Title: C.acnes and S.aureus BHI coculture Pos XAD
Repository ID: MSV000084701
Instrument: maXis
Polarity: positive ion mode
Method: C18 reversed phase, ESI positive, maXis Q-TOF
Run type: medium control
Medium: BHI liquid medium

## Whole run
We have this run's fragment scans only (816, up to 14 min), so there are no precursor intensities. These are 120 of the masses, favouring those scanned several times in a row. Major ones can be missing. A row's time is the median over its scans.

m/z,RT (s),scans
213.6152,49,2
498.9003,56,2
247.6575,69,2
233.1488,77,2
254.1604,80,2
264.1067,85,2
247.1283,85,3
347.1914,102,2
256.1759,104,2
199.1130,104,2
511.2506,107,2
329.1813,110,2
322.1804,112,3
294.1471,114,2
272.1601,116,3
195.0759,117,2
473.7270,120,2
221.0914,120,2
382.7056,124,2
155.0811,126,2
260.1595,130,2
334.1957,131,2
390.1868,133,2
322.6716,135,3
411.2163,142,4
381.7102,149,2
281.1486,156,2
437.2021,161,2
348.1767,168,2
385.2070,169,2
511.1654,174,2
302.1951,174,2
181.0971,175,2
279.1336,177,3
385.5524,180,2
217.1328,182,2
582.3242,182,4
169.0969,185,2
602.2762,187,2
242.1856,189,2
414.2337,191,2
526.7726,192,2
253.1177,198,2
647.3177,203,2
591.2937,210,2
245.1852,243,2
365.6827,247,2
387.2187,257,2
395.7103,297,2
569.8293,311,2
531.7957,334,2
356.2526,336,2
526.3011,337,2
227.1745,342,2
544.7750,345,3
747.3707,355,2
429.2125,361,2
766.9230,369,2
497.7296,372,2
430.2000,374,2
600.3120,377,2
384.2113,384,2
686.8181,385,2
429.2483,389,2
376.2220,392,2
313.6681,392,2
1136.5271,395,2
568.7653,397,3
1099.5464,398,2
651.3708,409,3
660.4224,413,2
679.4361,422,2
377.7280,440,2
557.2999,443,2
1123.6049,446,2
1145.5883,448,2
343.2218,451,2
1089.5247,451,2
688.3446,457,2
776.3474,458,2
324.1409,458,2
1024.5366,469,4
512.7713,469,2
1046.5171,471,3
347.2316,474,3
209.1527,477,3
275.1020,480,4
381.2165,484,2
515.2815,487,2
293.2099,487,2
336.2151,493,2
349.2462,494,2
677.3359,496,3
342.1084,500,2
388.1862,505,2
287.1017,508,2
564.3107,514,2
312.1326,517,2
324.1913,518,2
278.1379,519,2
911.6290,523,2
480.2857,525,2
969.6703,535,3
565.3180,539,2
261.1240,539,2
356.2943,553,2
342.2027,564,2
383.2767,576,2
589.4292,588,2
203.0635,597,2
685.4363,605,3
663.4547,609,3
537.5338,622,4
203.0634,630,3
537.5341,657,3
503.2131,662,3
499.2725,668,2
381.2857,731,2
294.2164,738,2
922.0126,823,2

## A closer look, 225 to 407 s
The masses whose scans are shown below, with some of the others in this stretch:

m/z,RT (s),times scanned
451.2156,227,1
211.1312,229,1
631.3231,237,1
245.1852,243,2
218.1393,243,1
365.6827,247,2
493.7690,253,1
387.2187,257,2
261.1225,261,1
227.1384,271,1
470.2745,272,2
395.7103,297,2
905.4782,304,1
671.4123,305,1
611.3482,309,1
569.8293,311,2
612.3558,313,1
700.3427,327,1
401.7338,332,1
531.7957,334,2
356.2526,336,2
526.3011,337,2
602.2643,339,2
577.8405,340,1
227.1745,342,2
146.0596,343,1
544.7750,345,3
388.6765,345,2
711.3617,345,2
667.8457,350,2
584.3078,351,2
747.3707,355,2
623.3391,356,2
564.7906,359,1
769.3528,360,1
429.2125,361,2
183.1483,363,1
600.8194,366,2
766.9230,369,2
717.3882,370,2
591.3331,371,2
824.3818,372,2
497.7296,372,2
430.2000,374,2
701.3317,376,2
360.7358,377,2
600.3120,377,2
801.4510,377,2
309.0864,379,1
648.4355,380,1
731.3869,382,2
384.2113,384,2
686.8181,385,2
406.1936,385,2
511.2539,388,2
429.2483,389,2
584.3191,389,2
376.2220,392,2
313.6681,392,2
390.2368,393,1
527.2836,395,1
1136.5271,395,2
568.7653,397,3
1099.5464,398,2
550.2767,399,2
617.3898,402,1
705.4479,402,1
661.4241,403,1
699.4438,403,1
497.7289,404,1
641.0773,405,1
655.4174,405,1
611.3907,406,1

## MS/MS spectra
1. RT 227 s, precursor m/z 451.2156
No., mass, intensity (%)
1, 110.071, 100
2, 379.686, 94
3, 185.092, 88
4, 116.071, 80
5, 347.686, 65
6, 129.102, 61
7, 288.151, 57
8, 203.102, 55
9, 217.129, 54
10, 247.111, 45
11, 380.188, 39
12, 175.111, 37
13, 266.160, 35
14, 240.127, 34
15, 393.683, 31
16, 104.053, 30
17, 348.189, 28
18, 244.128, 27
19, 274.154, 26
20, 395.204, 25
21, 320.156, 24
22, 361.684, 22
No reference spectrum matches. No formula scored well. Low-mass fragments fit 129.102 C6H13N2O+, 116.071 C5H10NO2+.

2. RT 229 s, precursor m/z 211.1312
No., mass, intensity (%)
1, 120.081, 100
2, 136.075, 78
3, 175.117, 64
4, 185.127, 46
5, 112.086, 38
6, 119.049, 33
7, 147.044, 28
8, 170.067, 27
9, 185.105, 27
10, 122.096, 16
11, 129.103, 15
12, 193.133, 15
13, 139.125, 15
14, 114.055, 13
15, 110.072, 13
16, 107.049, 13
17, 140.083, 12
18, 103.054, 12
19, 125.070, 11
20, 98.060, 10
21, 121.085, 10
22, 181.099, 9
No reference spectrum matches. No formula scored well. Low-mass fragments fit 112.086 C5H10N3+.

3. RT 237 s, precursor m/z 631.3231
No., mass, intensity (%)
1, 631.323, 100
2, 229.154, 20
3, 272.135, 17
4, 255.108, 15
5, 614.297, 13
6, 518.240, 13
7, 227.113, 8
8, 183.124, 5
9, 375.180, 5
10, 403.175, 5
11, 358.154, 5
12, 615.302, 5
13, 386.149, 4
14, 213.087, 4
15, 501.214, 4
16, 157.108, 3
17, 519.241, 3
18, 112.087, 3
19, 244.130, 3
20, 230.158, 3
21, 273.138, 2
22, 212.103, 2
Ion C26H47N8O8S+, likely [M+H]+ of C26H46N8O8S; structure open. (p = 0.99). Likely class: Polypeptides.
Structure candidates for C26H46N8O8S [M+H]+, most likely first:
  CCC(C)C(NC(=O)C1CCCN1C(=O)C(CCSC)NC(=O)C(CC(=O)O)NC(=O)C(N)CCCNC(=N)N)C(=O)O (in silico): 0.11
  not listed: 0.89
Peak formulas, by exact mass:
  112.087 C5H10N3+
  157.108 C6H13N4O+
  183.124 C8H15N4O+
  212.103 C9H14N3O3+
  227.113 C9H15N4O3+
  229.154 C11H21N2O3+
  386.149 C15H24N5O5S+
  614.297 C26H44N7O8S+
  631.323 precursor

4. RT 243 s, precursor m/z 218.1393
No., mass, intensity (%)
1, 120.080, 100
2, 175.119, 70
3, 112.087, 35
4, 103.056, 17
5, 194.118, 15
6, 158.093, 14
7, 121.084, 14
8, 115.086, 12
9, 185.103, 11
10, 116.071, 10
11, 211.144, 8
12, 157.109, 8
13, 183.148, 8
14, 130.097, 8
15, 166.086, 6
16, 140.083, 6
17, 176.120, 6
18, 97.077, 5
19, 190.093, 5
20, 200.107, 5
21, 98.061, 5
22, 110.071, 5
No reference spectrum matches. No formula scored well. Low-mass fragments fit 116.071 C5H10NO2+.

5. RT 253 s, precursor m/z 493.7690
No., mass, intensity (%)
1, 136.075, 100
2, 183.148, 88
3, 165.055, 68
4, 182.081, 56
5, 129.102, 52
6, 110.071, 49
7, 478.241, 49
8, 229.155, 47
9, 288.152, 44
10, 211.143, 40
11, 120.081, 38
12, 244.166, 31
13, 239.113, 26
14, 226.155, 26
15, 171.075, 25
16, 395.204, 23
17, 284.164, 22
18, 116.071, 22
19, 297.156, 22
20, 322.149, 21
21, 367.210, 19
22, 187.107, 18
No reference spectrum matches. No formula scored well. Low-mass fragments fit 171.075 C7H11N2O3+, 120.081 C8H10N+, 116.071 C5H10NO2+. Commonly read as 120.081 (phenylalanine immonium), though other structures fit.

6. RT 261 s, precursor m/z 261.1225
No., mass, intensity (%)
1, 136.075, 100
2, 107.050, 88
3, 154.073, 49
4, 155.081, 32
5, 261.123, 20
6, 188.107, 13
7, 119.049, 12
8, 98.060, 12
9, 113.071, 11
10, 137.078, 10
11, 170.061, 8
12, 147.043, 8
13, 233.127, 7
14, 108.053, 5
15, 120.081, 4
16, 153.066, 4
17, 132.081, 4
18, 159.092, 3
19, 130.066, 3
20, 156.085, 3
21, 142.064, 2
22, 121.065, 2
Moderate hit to cyclo(tyrosyl-prolyl), O=C1C(Cc2ccc(O)cc2)N=C(O)C2CCCN12; C14H16N2O3 as [M+H]+. The formula is firmer than the structure. (Organic acids and derivatives > Carboxylic acids and derivatives).
Peak formulas, by exact mass:
  98.060 C5H8NO+
  107.050 C7H7O+
  113.071 C5H9N2O+
  119.049 C8H7O+
  121.065 C8H9O+
  136.075 C8H10NO+
  147.043 C9H7O2+
  153.066 C7H9N2O2+
  154.073 C7H10N2O2+•
  155.081 C7H11N2O2+
  188.107 C12H14NO+
  233.127 C13H17N2O2+
  261.123 precursor

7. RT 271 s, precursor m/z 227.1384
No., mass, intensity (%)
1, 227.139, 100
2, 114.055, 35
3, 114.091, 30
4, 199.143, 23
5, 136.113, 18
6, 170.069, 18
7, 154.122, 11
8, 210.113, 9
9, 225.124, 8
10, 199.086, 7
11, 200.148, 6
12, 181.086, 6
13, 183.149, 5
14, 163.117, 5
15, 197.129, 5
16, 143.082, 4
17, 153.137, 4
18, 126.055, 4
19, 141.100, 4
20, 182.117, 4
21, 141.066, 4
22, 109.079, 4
The ion is C11H19N2O3+. (p = 1.00). Likely class: Carboxylic acids and derivatives.
Peak formulas, by exact mass:
  114.055 C5H8NO2+
  114.091 C6H12NO+
  126.055 C6H8NO2+
  141.066 C6H9N2O2+
  143.082 C6H11N2O2+
  154.122 C9H16NO+
  170.069 C7H10N2O3+•
  181.086 C10H13O3+
  182.117 C10H16NO2+
  183.149 C10H19N2O+
  197.129 C10H17N2O2+
  199.143 C10H19N2O2+
  210.113 C11H16NO3+
  227.139 precursor

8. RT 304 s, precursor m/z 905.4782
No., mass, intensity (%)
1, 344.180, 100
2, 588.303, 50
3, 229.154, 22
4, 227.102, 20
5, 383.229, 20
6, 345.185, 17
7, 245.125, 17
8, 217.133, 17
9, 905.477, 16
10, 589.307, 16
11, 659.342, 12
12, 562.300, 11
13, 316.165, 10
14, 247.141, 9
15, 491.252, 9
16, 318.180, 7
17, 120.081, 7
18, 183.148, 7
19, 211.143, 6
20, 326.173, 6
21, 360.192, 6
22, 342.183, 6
Tentatively CC(NC(=O)C(NC(=O)C(N)Cc1ccccc1)C(C)C)C(=O)N1CCCC1C(=O)NC(Cc1ccccc1)C(=O)N1CCCC1C(=O)NC(CCC(=O)O)C(=O)NC(C(=O)O)C(C)C or a related isomer (C46H64N8O11, [M+H]+). (p = 0.61). Likely class: Carboxylic acids and derivatives.
Peak formulas, by exact mass:
  120.081 C8H10N+
  183.148 C10H19N2O+
  211.143 C11H19N2O2+
  217.133 C13H17N2O+
  229.154 C11H21N2O3+
  247.141 C10H15N8+
  316.165 C17H22N3O3+
  318.180 C17H24N3O3+
  905.477 precursor

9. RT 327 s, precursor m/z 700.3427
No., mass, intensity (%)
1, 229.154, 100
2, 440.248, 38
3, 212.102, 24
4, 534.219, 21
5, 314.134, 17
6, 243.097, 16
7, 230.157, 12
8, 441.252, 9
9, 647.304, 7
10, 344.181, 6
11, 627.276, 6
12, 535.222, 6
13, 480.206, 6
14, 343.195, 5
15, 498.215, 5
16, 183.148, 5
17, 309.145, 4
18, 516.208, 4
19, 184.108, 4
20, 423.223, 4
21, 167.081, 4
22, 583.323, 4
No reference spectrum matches. No formula scored well.

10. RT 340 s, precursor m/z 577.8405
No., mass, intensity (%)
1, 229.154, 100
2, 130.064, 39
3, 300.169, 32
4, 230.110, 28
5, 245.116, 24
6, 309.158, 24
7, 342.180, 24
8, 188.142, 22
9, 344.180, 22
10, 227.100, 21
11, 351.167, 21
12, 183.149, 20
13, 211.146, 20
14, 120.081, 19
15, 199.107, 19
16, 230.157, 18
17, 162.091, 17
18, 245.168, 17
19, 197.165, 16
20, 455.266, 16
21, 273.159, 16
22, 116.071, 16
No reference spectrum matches. No formula scored well. Low-mass fragments fit 130.064 C9H8N+, 120.081 C8H10N+, 116.071 C5H10NO2+. Commonly read as 130.064 (indole methylene), 120.081 (phenylalanine immonium), though other structures fit.

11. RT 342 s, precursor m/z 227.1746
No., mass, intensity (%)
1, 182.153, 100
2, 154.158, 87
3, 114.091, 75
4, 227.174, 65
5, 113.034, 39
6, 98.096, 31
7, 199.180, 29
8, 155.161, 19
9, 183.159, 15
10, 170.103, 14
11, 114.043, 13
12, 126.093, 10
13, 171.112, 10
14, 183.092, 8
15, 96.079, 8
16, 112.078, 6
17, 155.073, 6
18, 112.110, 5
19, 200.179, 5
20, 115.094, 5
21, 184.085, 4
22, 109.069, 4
The ion is C12H23N2O2+. (p = 1.00). Likely class: Carboxylic acids and derivatives.
Peak formulas, by exact mass:
  98.096 C6H12N+
  113.034 C4H5N2O2+
  114.091 C6H12NO+
  154.158 C10H20N+
  171.112 C8H15N2O2+
  182.153 C11H20NO+
  199.180 C11H23N2O+
  227.174 precursor

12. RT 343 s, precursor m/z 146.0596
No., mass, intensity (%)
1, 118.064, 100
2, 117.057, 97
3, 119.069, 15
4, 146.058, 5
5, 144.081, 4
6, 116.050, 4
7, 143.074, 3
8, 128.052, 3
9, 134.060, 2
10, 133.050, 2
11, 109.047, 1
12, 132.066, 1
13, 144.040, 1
The ion is C9H8NO+. (p = 1.00).
Peak formulas, by exact mass:
  117.057 C8H7N+•
  118.064 C8H8N+
  146.058 precursor

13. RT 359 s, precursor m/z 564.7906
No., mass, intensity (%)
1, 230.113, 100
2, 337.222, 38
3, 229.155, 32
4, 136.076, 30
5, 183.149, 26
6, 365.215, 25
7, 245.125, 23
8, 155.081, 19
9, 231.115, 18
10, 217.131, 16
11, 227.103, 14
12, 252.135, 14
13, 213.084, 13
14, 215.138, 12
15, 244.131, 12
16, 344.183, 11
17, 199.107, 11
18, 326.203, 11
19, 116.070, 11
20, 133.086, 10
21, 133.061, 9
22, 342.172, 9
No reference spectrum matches. No formula scored well. Low-mass fragments fit 136.076 C8H10NO+, 133.086 C6H13O3+, 116.070 C5H10NO2+. Commonly read as 136.076 (tyrosine immonium), though other structures fit.

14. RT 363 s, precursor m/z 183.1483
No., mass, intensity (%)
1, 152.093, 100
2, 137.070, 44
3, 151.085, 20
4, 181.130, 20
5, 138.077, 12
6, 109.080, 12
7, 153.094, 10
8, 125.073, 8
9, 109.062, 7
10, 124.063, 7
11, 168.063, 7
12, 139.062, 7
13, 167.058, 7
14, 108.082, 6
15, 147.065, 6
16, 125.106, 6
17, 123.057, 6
The ion is C10H19N2O+. Some main peaks are unassigned, so the spectrum may be mixed.

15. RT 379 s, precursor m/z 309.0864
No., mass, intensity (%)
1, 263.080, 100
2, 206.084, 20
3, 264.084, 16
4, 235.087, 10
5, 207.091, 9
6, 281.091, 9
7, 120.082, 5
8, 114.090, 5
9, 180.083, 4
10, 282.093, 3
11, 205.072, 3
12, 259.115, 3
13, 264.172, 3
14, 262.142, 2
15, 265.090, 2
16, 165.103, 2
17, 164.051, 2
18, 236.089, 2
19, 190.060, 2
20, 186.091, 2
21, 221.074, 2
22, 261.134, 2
[M+H]+ of C17H12N2O4, probably Flazin, O=C(O)c1cc2c([nH]c3ccccc32)c(-c2ccc(CO)o2)n1. (p = 0.80). Likely class: Harmala alkaloids.
Structure candidates for C17H12N2O4 [M+H]+, most likely first:
  Flazin, O=C(O)c1cc2c([nH]c3ccccc32)c(-c2ccc(CO)o2)n1: 0.80
  not listed: 0.20
Peak formulas, by exact mass:
  206.084 C14H10N2+•
  207.091 C14H11N2+
  235.087 C15H11N2O+
  263.080 C16H11N2O2+
  281.091 C16H13N2O3+

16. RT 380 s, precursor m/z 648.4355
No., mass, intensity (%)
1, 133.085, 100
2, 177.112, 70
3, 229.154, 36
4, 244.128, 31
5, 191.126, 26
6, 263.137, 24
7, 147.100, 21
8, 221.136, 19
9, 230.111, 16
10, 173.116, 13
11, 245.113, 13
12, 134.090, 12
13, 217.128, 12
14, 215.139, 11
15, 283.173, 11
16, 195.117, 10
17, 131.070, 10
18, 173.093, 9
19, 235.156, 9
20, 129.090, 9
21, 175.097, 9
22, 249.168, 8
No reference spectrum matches. No formula scored well.

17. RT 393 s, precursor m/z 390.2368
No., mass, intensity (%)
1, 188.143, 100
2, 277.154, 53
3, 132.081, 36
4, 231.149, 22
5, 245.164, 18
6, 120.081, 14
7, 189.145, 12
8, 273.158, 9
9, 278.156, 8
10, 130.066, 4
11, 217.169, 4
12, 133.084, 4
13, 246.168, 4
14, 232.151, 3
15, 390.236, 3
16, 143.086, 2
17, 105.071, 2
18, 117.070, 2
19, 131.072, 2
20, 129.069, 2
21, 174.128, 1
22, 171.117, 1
Best ion formula, uncertain: C21H32N3O4+. (p = 0.78).
Peak formulas, by exact mass:
  120.081 C8H10N+
  130.066 C9H8N+
  132.081 C9H10N+
  188.143 C13H18N+
  217.169 C14H21N2+
  231.149 C14H19N2O+
  245.164 C15H21N2O+
  273.158 C16H21N2O2+
  277.154 C15H21N2O3+
  390.236 precursor

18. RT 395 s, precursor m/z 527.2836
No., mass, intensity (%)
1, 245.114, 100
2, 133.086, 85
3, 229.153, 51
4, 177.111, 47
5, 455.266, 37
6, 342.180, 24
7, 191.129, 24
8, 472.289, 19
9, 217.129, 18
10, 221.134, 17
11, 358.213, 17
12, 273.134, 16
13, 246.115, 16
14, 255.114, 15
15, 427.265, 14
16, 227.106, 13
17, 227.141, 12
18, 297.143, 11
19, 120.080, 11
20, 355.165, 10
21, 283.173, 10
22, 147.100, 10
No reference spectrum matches. No formula scored well. Low-mass fragments fit 133.086 C6H13O3+, 120.080 C8H10N+. Commonly read as 133.086 (polyethylene glycol unit), though other structures fit.

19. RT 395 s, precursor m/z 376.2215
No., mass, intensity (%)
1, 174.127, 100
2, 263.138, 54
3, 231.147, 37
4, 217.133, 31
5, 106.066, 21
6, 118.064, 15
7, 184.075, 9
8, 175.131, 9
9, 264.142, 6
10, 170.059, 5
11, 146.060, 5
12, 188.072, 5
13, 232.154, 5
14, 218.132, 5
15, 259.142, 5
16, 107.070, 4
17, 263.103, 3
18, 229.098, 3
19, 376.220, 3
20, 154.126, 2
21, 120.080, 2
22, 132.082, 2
Best ion formula, uncertain: C20H30N3O4+. (p = 0.88). Likely class: Carboxylic acids and derivatives.
Peak formulas, by exact mass:
  118.064 C8H8N+
  146.060 C9H8NO+
  170.059 C11H8NO+
  174.127 C12H16N+
  184.075 C12H10NO+
  217.133 C13H17N2O+
  232.154 C11H22NO4+
  259.142 C15H19N2O2+
  263.138 C14H19N2O3+
  376.220 precursor

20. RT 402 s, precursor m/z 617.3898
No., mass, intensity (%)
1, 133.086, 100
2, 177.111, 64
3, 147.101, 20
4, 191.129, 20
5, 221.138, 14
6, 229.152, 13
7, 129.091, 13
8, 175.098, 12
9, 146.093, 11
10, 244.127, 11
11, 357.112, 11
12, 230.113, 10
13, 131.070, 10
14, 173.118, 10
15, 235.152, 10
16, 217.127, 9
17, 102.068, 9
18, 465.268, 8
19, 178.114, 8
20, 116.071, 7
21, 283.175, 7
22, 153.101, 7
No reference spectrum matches. No formula scored well. Low-mass fragments fit 133.086 C6H13O3+, 131.070 C6H11O3+, 129.091 C7H13O2+, 116.071 C5H10NO2+. Commonly read as 133.086 (polyethylene glycol unit), though other structures fit.

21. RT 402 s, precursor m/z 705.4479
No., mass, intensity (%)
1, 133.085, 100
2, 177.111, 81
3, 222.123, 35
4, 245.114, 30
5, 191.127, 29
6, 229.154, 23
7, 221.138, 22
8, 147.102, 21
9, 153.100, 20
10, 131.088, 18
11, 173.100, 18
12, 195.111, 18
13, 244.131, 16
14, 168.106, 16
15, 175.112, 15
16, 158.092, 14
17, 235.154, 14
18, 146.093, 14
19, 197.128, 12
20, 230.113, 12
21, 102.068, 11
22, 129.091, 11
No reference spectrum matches. No formula scored well. Low-mass fragments fit 147.102 C7H15O3+, 129.091 C7H13O2+.

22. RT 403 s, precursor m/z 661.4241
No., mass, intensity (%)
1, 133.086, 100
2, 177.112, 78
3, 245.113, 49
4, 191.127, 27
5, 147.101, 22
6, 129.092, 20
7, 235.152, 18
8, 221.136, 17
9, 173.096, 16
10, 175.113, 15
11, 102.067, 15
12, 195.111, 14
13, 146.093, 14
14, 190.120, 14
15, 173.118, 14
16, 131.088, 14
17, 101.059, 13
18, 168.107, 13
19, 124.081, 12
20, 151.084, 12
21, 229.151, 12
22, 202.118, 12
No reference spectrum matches. No formula scored well. Low-mass fragments fit 129.092 C7H13O2+.

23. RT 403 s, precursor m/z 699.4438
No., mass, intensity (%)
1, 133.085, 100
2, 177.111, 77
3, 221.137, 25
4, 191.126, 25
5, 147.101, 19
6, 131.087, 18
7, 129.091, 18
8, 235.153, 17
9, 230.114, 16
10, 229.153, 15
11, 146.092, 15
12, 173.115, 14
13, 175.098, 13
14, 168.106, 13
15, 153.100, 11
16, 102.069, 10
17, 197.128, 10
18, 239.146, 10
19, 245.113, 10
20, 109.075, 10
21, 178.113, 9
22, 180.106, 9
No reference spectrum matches. No formula scored well. Low-mass fragments fit 129.091 C7H13O2+, 109.075 C6H9N2+.

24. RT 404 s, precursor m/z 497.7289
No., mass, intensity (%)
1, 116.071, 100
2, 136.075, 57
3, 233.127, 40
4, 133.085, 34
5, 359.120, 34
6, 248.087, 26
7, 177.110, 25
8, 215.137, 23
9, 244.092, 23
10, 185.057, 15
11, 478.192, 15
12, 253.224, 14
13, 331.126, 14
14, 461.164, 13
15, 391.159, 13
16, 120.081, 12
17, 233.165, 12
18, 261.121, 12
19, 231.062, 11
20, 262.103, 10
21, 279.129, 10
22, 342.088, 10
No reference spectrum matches. No formula scored well. Low-mass fragments fit 120.081 C8H10N+, 116.071 C5H10NO2+.

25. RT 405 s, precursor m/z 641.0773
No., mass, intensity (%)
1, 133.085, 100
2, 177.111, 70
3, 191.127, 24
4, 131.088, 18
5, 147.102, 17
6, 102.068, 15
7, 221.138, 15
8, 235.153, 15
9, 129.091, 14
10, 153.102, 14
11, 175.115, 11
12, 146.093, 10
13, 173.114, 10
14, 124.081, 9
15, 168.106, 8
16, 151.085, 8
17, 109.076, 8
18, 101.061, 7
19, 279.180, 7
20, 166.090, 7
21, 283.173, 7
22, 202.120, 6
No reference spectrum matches. No formula scored well. Low-mass fragments fit 153.102 C8H13N2O+, 147.102 C7H15O3+, 109.076 C6H9N2+.

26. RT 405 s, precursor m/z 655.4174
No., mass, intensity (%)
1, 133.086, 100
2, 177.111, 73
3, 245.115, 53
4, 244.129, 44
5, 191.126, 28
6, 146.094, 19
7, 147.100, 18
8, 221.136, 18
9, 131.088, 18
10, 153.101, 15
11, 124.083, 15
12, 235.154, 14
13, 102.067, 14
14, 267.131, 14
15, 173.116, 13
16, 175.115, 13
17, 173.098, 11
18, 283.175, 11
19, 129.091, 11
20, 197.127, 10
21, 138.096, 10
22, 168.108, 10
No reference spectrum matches. No formula scored well. Low-mass fragments fit 133.086 C6H13O3+, 129.091 C7H13O2+. Commonly read as 133.086 (polyethylene glycol unit), though other structures fit.

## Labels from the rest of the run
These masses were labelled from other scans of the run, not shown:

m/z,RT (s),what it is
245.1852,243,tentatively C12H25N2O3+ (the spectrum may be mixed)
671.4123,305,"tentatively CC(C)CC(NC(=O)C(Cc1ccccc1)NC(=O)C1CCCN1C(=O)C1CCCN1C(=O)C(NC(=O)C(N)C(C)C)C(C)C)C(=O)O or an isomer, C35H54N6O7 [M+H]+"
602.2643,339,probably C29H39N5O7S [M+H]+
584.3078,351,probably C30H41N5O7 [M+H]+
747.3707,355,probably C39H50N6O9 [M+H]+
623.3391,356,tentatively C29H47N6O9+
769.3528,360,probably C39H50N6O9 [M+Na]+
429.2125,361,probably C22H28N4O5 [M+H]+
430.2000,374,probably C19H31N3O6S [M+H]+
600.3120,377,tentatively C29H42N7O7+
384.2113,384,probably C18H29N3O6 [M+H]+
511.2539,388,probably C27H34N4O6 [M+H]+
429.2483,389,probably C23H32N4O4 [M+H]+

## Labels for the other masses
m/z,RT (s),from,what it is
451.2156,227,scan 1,unknown
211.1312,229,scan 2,unknown
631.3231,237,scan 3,probably C26H46N8O8S [M+H]+
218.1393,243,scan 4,unknown
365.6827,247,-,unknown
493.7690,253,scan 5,unknown
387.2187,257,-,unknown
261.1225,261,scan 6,"tentatively cyclo(tyrosyl-prolyl) or an isomer, C14H16N2O3 [M+H]+"
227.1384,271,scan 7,C11H19N2O3+
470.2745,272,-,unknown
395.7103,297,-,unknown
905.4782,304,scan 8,"tentatively CC(NC(=O)C(NC(=O)C(N)Cc1ccccc1)C(C)C)C(=O)N1CCCC1C(=O)NC(Cc1ccccc1)C(=O)N1CCCC1C(=O)NC(CCC(=O)O)C(=O)NC(C(=O)O)C(C)C or an isomer, C46H64N8O11 [M+H]+"
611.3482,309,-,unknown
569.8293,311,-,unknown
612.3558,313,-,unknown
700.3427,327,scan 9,unknown
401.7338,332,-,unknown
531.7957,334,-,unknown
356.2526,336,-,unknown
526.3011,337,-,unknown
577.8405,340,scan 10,unknown
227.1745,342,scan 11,C12H23N2O2+
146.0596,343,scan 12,C9H8NO+
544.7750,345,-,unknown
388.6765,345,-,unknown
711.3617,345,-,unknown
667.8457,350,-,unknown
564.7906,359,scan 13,unknown
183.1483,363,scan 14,probably C10H19N2O+ (the spectrum may be mixed)
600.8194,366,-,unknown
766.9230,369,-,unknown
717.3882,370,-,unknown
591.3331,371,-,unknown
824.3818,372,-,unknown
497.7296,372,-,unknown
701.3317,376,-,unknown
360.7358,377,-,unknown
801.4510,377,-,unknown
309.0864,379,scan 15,"likely Flazin, C17H12N2O4 [M+H]+"
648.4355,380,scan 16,unknown
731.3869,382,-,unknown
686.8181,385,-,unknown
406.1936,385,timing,probably [M+Na]+ of the molecule that gives 384.2113 (C18H29N3O6)
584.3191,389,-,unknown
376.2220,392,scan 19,tentatively C20H30N3O4+
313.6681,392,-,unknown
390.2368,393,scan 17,tentatively C21H32N3O4+
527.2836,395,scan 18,unknown
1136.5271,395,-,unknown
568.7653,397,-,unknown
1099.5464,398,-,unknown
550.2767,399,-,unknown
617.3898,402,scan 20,unknown
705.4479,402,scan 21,unknown
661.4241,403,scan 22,unknown
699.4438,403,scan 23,unknown
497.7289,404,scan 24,unknown
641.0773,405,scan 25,unknown
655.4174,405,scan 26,unknown
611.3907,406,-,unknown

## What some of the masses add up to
- At 384 s, 2 masses probably come from one molecule, C18H29N3O6: 384.2113 [M+H]+ and 406.1936 [M+Na]+.